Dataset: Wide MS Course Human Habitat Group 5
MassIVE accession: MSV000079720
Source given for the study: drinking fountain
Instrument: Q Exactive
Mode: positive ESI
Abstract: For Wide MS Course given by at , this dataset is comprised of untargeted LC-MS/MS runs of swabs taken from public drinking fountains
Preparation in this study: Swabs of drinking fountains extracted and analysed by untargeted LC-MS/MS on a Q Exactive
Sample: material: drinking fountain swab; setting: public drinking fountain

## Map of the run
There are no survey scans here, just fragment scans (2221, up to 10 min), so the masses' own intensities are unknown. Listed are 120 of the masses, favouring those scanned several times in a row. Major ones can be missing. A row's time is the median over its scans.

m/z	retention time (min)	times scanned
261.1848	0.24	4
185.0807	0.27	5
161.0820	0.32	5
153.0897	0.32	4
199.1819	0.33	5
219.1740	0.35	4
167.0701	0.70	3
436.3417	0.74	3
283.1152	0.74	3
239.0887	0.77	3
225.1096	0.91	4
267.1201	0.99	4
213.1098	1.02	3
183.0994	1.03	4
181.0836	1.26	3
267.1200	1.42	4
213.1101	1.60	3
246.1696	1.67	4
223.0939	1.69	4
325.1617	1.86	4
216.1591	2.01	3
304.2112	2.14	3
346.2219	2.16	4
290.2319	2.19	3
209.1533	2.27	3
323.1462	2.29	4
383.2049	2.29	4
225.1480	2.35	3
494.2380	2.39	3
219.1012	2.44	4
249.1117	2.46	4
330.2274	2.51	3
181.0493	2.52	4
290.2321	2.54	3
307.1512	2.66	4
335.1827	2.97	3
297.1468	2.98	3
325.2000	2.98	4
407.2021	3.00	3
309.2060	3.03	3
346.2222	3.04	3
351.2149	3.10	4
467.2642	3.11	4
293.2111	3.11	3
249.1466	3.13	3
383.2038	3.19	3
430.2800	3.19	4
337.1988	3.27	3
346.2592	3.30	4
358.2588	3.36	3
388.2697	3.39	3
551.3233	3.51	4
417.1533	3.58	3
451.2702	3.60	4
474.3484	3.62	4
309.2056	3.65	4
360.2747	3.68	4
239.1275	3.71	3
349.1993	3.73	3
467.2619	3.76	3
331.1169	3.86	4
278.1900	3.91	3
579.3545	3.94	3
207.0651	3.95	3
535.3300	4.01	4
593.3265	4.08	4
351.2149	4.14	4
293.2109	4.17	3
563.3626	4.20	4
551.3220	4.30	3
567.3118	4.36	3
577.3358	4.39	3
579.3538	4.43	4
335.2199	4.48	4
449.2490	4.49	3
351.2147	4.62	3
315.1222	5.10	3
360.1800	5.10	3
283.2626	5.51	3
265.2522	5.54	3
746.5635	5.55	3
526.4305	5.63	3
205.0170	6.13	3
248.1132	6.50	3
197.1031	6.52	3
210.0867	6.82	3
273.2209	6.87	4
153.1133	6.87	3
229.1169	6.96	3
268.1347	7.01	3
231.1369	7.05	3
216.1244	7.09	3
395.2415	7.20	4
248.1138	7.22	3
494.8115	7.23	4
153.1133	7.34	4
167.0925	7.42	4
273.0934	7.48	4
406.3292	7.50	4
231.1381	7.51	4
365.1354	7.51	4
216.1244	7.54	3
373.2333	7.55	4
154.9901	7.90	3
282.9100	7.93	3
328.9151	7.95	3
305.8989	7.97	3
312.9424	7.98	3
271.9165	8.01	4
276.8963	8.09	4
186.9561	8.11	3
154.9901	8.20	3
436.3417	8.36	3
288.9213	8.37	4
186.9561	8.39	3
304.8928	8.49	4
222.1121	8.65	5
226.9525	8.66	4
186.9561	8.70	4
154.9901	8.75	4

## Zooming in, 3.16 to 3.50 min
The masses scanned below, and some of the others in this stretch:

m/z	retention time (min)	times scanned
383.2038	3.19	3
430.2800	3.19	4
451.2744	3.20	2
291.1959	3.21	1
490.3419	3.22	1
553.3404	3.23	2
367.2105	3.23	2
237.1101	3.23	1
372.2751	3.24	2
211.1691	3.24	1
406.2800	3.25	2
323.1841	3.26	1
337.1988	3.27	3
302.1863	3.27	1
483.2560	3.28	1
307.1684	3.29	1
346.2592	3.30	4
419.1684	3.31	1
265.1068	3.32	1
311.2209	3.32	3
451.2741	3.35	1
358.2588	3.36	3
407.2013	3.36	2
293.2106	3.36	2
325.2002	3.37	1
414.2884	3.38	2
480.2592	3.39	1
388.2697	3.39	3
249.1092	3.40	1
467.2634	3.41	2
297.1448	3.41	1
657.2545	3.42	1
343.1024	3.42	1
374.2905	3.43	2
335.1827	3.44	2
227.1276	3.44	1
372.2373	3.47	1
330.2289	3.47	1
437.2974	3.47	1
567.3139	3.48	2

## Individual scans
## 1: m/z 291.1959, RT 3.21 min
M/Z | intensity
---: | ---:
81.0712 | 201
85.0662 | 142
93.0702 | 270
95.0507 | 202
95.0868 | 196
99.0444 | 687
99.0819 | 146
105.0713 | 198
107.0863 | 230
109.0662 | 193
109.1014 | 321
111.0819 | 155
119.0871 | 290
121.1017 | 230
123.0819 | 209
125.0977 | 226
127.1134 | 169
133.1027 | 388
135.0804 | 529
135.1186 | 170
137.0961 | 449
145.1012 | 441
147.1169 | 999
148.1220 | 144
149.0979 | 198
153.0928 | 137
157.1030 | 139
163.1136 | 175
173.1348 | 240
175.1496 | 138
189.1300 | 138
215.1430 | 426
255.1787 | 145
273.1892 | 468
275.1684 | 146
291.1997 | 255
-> C18H27O3+; most likely C18H26O3 as [M+H]+. No structure assigned.

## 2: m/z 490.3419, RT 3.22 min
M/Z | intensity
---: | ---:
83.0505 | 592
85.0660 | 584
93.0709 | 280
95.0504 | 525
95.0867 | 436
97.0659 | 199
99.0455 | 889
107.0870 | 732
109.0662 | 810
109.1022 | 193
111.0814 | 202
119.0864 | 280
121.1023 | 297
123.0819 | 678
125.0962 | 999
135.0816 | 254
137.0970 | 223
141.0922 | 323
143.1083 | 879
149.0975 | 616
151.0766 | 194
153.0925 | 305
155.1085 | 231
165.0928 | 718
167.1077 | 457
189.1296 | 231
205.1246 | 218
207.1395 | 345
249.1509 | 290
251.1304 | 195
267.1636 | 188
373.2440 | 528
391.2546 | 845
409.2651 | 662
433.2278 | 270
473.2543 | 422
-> Fragments with one fitting formula: 167.1077 C10H15O2+, 137.0970 C9H13O+, 119.0864 C9H11+.

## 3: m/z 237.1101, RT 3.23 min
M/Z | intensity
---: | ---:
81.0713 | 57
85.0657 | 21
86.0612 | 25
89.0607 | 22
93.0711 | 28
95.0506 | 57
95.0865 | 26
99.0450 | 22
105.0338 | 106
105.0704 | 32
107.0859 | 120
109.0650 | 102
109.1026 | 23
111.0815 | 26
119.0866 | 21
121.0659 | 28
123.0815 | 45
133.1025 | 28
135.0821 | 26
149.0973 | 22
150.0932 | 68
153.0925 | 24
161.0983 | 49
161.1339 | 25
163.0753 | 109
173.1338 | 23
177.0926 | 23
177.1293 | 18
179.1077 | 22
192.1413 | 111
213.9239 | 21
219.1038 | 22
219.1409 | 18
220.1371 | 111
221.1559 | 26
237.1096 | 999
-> The ion is C11H18NaO4+. This ion alone may not settle the call.

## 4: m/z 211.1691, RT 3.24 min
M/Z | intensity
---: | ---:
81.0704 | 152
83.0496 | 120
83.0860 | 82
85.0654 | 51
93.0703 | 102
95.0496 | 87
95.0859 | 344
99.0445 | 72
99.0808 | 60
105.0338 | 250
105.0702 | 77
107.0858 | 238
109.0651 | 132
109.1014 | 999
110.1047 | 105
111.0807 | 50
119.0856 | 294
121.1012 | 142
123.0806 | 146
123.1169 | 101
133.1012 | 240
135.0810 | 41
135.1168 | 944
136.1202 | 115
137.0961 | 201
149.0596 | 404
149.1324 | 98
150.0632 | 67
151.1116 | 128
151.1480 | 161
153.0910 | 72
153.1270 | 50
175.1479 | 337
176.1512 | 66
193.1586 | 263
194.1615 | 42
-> C13H23O2+; most likely C13H22O2 as [M+H]+. No structure assigned.
Peaks:
  81.0704 C6H9+ (C7H14O2 lost)
  83.0496 C5H7O+ (C8H16O lost)
  83.0860 C6H11+ (C7H12O2 lost)
  85.0654 C5H9O+ (C8H14O lost)
  93.0703 C7H9+ (C6H14O2 lost)
  95.0496 C6H7O+ (C7H16O lost)
  95.0859 C7H11+ (C6H12O2 lost)
  99.0445 C5H7O2+ (C8H16 lost)
  99.0808 C6H11O+ (C7H12O lost)
  105.0702 C8H9+
  107.0858 C8H11+ (C5H12O2 lost)
  109.0651 C7H9O+ (C6H14O lost)
  109.1014 C8H13+ (C5H10O2 lost)
  111.0807 C7H11O+ (C6H12O lost)
  121.1012 C9H13+ (C4H10O2 lost)
  123.1169 C9H15+ (C4H8O2 lost)
  133.1012 C10H13+
  135.1168 C10H15+ (C3H8O2 lost)
  137.0961 C9H13O+ (C4H10O lost)
  149.1324 C11H17+ (C2H6O2 lost)
  151.1116 C10H15O+ (C3H8O lost)
  151.1480 C11H19+ (C2H4O2 lost)
  153.0910 C9H13O2+ (C4H10 lost)
  153.1270 C10H17O+ (C3H6O lost)
  175.1479 C13H19+ (2 H2O lost)
  193.1586 C13H21O+ (H2O lost)

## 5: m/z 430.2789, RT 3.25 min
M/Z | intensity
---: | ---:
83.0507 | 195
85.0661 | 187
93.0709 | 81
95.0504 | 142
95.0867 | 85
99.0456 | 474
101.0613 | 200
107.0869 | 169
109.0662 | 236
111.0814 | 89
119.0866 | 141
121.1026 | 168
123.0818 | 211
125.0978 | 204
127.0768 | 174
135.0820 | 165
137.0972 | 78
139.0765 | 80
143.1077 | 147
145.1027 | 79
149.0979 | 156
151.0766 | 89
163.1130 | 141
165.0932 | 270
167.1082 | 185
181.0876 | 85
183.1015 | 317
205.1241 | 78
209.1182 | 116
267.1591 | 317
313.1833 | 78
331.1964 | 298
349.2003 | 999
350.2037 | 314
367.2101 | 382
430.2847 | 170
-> The ion is C22H40NO7+. A better scan would help confirm this.

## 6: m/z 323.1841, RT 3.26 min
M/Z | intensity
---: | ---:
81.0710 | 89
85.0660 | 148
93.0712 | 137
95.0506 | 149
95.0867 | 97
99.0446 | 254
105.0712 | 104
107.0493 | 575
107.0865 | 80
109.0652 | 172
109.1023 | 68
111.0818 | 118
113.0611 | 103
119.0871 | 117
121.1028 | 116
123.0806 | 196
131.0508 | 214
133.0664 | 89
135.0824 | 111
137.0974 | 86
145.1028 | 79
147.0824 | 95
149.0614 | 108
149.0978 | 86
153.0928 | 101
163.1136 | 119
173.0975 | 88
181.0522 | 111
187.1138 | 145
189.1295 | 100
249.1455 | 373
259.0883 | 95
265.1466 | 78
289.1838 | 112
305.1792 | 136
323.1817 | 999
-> Fragments with one fitting formula: 109.0652 C7H9O+, 107.0865 C8H11+, 107.0493 C7H7O+, 99.0446 C5H7O2+.

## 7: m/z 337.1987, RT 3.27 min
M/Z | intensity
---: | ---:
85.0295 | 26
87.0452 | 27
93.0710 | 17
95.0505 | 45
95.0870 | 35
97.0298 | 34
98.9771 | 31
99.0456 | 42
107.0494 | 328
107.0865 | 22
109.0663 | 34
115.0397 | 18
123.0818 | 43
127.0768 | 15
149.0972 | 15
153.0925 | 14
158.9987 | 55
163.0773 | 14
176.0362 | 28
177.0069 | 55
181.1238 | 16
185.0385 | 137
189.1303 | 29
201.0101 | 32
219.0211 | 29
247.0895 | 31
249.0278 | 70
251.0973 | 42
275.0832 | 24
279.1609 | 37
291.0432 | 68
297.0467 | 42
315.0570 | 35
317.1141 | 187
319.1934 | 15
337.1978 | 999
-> Fragments with one fitting formula: 115.0397 C5H7O3+, 107.0494 C7H7O+.

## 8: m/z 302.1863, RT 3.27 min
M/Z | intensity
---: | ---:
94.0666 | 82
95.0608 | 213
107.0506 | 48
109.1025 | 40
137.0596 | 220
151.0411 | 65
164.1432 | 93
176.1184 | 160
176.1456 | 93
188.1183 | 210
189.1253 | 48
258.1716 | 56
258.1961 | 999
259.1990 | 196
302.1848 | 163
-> Tentative formulas, best first: C17H24N3O2+ 0.88. The first would be C17H23N3O2 as [M+H]+. Assuming C17H24N3O2+: fragment formulas: 258.1961 C16H24N3+, 188.1183 C11H14N3+, 176.1184 C10H14N3+, 164.1432 C11H18N+, 137.0596 C8H9O2+, 95.0608 C5H7N2+.

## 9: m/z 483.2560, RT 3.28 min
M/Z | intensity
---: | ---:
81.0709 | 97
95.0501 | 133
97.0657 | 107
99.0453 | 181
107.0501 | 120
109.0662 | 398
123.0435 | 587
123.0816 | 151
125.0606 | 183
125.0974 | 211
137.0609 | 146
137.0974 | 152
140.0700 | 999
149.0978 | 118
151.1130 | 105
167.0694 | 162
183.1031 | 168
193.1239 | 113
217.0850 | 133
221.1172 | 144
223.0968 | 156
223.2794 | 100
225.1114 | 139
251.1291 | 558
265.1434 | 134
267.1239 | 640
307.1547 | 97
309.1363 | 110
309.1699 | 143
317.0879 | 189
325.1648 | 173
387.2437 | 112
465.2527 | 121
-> Fragments with one fitting formula: 125.0606 C7H9O2+, 107.0501 C7H7O+, 97.0657 C6H9O+.

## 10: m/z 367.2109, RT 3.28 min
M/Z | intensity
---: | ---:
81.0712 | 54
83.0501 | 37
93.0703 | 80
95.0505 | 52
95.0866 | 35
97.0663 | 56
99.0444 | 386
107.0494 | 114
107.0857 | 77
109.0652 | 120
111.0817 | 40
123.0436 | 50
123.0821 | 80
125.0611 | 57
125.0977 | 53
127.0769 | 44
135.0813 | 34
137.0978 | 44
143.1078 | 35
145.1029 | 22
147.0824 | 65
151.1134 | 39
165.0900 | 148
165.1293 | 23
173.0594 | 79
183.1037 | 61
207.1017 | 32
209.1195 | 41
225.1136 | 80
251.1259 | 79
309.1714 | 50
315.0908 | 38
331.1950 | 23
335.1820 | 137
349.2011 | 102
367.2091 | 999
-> Mass differences fit H2O to 349.2011. Fragments with one fitting formula: 135.0813 C9H11O+, 109.0652 C7H9O+, 107.0857 C8H11+, 107.0494 C7H7O+, 99.0444 C5H7O2+, 93.0703 C7H9+.

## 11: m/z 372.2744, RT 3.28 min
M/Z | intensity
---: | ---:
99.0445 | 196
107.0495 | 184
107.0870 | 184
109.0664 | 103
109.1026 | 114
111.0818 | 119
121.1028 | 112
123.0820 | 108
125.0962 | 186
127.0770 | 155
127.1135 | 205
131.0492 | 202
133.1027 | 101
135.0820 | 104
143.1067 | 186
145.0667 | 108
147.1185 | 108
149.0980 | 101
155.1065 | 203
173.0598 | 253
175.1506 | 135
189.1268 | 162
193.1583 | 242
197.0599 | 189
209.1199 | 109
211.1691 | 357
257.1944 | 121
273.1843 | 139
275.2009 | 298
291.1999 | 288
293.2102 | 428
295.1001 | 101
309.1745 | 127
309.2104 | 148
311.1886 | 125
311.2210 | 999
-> Tentative formulas, best first: C20H38NO5+ 0.70. Assuming C20H38NO5+: fragments: 311.2210 C18H31O4+, 293.2102 C18H29O3+, 275.2009 C18H27O2+, 273.1843 C18H25O2+, 211.1691 C13H23O2+, 193.1583 C13H21O+, 189.1268 C13H17O+, 173.0598 C11H9O2+, 155.1065 C9H15O2+, 143.1067 C8H15O2+, 131.0492 C9H7O+, 107.0495 C7H7O+, 99.0445 C5H7O2+.

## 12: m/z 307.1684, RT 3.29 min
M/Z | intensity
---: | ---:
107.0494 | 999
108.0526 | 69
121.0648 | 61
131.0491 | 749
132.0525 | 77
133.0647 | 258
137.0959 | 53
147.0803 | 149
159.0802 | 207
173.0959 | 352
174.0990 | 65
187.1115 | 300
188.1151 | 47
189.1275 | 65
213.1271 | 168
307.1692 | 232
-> The ion is C21H23O2+.
Peaks:
  107.0494 C7H7O+
  121.0648 C8H9O+ (C13H14O lost)
  131.0491 C9H7O+ (C12H16O lost)
  133.0647 C9H9O+ (C12H14O lost)
  137.0959 C9H13O+ (C12H10O lost)
  147.0803 C10H11O+ (C11H12O lost)
  159.0802 C11H11O+ (C10H12O lost)
  173.0959 C12H13O+ (C9H10O lost)
  187.1115 C13H15O+ (C8H8O lost)
  189.1275 C13H17O+ (C8H6O lost)
  213.1271 C15H17O+ (C6H6O lost)
  307.1692 C21H23O2+ (precursor)

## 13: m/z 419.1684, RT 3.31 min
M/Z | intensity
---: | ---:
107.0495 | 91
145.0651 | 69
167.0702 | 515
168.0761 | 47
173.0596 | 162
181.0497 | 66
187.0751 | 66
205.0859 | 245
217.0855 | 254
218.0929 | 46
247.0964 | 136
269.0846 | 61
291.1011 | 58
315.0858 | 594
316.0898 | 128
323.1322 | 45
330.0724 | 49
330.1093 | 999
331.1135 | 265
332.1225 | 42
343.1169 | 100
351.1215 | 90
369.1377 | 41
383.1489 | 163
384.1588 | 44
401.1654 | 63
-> [M+H]+ of C22H26O8; probably syringaresinol, COc1cc(C2OCC3C(c4cc(OC)c(O)c(OC)c4)OCC23)cc(OC)c1O or a near isomer.
Chance of each structure for C22H26O8 [M+H]+:
  syringaresinol, COc1cc(C2OCC3C(c4cc(OC)c(O)c(OC)c4)OCC23)cc(OC)c1O, p=33%
  not listed, p=67%
Peaks:
  107.0495 C7H7O+
  145.0651 C10H9O+
  167.0702 C9H11O3+
  173.0596 C11H9O2+
  181.0497 C9H9O4+
  187.0751 C12H11O2+
  205.0859 C12H13O3+
  217.0855 C13H13O3+
  247.0964 C14H15O4+ (C8H12O4 lost)
  291.1011 C19H15O3+
  315.0858 C17H15O6+ (C5H12O2 lost)
  330.1093 C18H18O6+•
  343.1169 C19H19O6+ (C3H8O2 lost)
  351.1215 C21H19O5+
  383.1489 C22H23O6+ (2 H2O lost)

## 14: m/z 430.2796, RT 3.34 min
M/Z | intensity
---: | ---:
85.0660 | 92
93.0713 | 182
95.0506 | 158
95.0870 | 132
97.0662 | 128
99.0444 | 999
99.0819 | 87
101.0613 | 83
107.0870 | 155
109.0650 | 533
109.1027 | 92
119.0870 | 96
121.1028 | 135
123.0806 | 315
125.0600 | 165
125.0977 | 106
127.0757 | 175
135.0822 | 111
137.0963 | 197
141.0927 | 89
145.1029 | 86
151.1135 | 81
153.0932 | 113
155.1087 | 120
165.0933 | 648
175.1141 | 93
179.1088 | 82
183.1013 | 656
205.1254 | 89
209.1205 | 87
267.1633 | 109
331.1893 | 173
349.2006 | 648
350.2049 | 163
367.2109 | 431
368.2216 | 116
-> C22H40NO7+; most likely C22H36O7 as [M+NH4]+. No structure assigned. A better scan would help confirm this.
Peaks:
  99.0444 C5H7O2+
  109.0650 C7H9O+
  125.0600 C7H9O2+
  127.0757 C7H11O2+
  137.0963 C9H13O+
  183.1013 C10H15O3+
  331.1893 C20H27O4+
  349.2006 C20H29O5+
  367.2109 C20H31O6+
  368.2216 C20H32O6+•

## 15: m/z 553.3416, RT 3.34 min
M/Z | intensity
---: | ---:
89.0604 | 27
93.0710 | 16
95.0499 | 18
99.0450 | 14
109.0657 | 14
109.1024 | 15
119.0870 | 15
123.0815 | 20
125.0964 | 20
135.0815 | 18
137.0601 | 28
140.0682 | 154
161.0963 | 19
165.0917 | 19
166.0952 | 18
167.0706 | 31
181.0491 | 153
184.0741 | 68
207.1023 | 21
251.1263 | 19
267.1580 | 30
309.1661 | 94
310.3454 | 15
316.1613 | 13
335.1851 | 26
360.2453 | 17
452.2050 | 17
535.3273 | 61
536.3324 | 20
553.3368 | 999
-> Fragments with one fitting formula: 165.0917 C10H13O2+, 109.0657 C7H9O+, 95.0499 C6H7O+, 89.0604 C4H9O2+. Often a marker: 89.0604 (polyethylene glycol unit); isomers are possible.

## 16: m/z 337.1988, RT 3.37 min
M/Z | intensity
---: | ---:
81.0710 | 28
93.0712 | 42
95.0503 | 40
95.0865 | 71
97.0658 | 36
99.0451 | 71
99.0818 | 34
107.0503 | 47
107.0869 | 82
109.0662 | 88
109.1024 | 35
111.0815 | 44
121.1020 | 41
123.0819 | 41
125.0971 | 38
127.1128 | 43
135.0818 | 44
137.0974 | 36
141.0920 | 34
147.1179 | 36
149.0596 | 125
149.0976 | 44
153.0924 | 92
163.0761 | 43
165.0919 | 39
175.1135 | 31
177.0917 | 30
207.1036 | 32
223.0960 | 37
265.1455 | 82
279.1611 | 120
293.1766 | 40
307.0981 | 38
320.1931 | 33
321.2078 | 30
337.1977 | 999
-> Fragments with one fitting formula: 141.0920 C8H13O2+, 121.1020 C9H13+.

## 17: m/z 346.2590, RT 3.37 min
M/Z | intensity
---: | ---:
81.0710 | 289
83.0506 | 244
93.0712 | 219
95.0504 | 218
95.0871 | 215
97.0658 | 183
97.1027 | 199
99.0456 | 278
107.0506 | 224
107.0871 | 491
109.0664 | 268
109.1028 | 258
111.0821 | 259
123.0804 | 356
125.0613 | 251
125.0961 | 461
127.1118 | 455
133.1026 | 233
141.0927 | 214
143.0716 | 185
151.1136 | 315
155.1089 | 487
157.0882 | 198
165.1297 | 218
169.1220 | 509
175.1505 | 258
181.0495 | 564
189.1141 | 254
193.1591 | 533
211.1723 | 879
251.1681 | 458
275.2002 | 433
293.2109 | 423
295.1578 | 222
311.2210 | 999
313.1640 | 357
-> Ion formula probably C18H36NO5+.

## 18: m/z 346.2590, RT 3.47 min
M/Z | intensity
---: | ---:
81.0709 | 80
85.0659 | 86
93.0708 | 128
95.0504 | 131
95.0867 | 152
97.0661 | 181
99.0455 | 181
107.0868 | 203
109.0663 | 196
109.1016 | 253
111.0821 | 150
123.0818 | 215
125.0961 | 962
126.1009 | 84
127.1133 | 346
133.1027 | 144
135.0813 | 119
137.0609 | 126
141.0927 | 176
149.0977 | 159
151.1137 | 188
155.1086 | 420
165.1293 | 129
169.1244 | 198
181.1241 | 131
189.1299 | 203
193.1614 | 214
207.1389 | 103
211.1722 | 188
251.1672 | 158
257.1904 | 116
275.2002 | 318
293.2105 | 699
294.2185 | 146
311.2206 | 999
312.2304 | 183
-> Fragments with one fitting formula: 135.0813 C9H11O+, 109.1016 C8H13+. Tentative formulas, best first: C18H36NO5+ 0.31.

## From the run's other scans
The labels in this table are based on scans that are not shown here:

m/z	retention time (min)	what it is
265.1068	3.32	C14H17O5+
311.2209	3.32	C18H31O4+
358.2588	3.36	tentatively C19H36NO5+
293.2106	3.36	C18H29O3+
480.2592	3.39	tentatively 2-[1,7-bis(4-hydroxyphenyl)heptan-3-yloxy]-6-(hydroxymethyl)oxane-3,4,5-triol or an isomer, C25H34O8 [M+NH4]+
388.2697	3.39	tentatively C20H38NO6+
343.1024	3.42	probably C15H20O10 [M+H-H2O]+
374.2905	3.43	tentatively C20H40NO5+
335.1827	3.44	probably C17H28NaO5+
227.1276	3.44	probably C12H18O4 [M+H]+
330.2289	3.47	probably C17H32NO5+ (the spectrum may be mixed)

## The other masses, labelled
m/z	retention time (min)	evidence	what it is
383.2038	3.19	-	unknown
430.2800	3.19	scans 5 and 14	probably C22H36O7 [M+NH4]+
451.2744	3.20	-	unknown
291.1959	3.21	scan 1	probably C18H26O3 [M+H]+
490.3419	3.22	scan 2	unknown
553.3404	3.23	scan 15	unknown
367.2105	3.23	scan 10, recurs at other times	unknown (perhaps background, or a peak's tail)
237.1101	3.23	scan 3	probably C11H18NaO4+
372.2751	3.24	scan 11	unknown
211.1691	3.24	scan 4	probably C13H22O2 [M+H]+
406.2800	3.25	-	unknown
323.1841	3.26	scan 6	unknown
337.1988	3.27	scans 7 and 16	unknown
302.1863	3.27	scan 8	unknown
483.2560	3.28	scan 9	unknown
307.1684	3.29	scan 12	C21H23O2+
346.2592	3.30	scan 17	tentatively C18H36NO5+
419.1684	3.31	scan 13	likely syringaresinol or an isomer, C22H26O8 [M+H]+
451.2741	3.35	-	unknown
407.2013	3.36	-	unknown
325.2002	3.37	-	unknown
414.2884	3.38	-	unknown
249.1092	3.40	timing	probably [M+Na]+ of the molecule that gives 227.1276 (C12H18O4)
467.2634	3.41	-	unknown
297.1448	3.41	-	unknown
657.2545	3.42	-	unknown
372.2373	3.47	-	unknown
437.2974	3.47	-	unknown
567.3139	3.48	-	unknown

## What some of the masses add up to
- At 3.44 min, 2 masses probably come from one molecule, C12H18O4: 227.1276 [M+H]+ and 249.1092 [M+Na]+.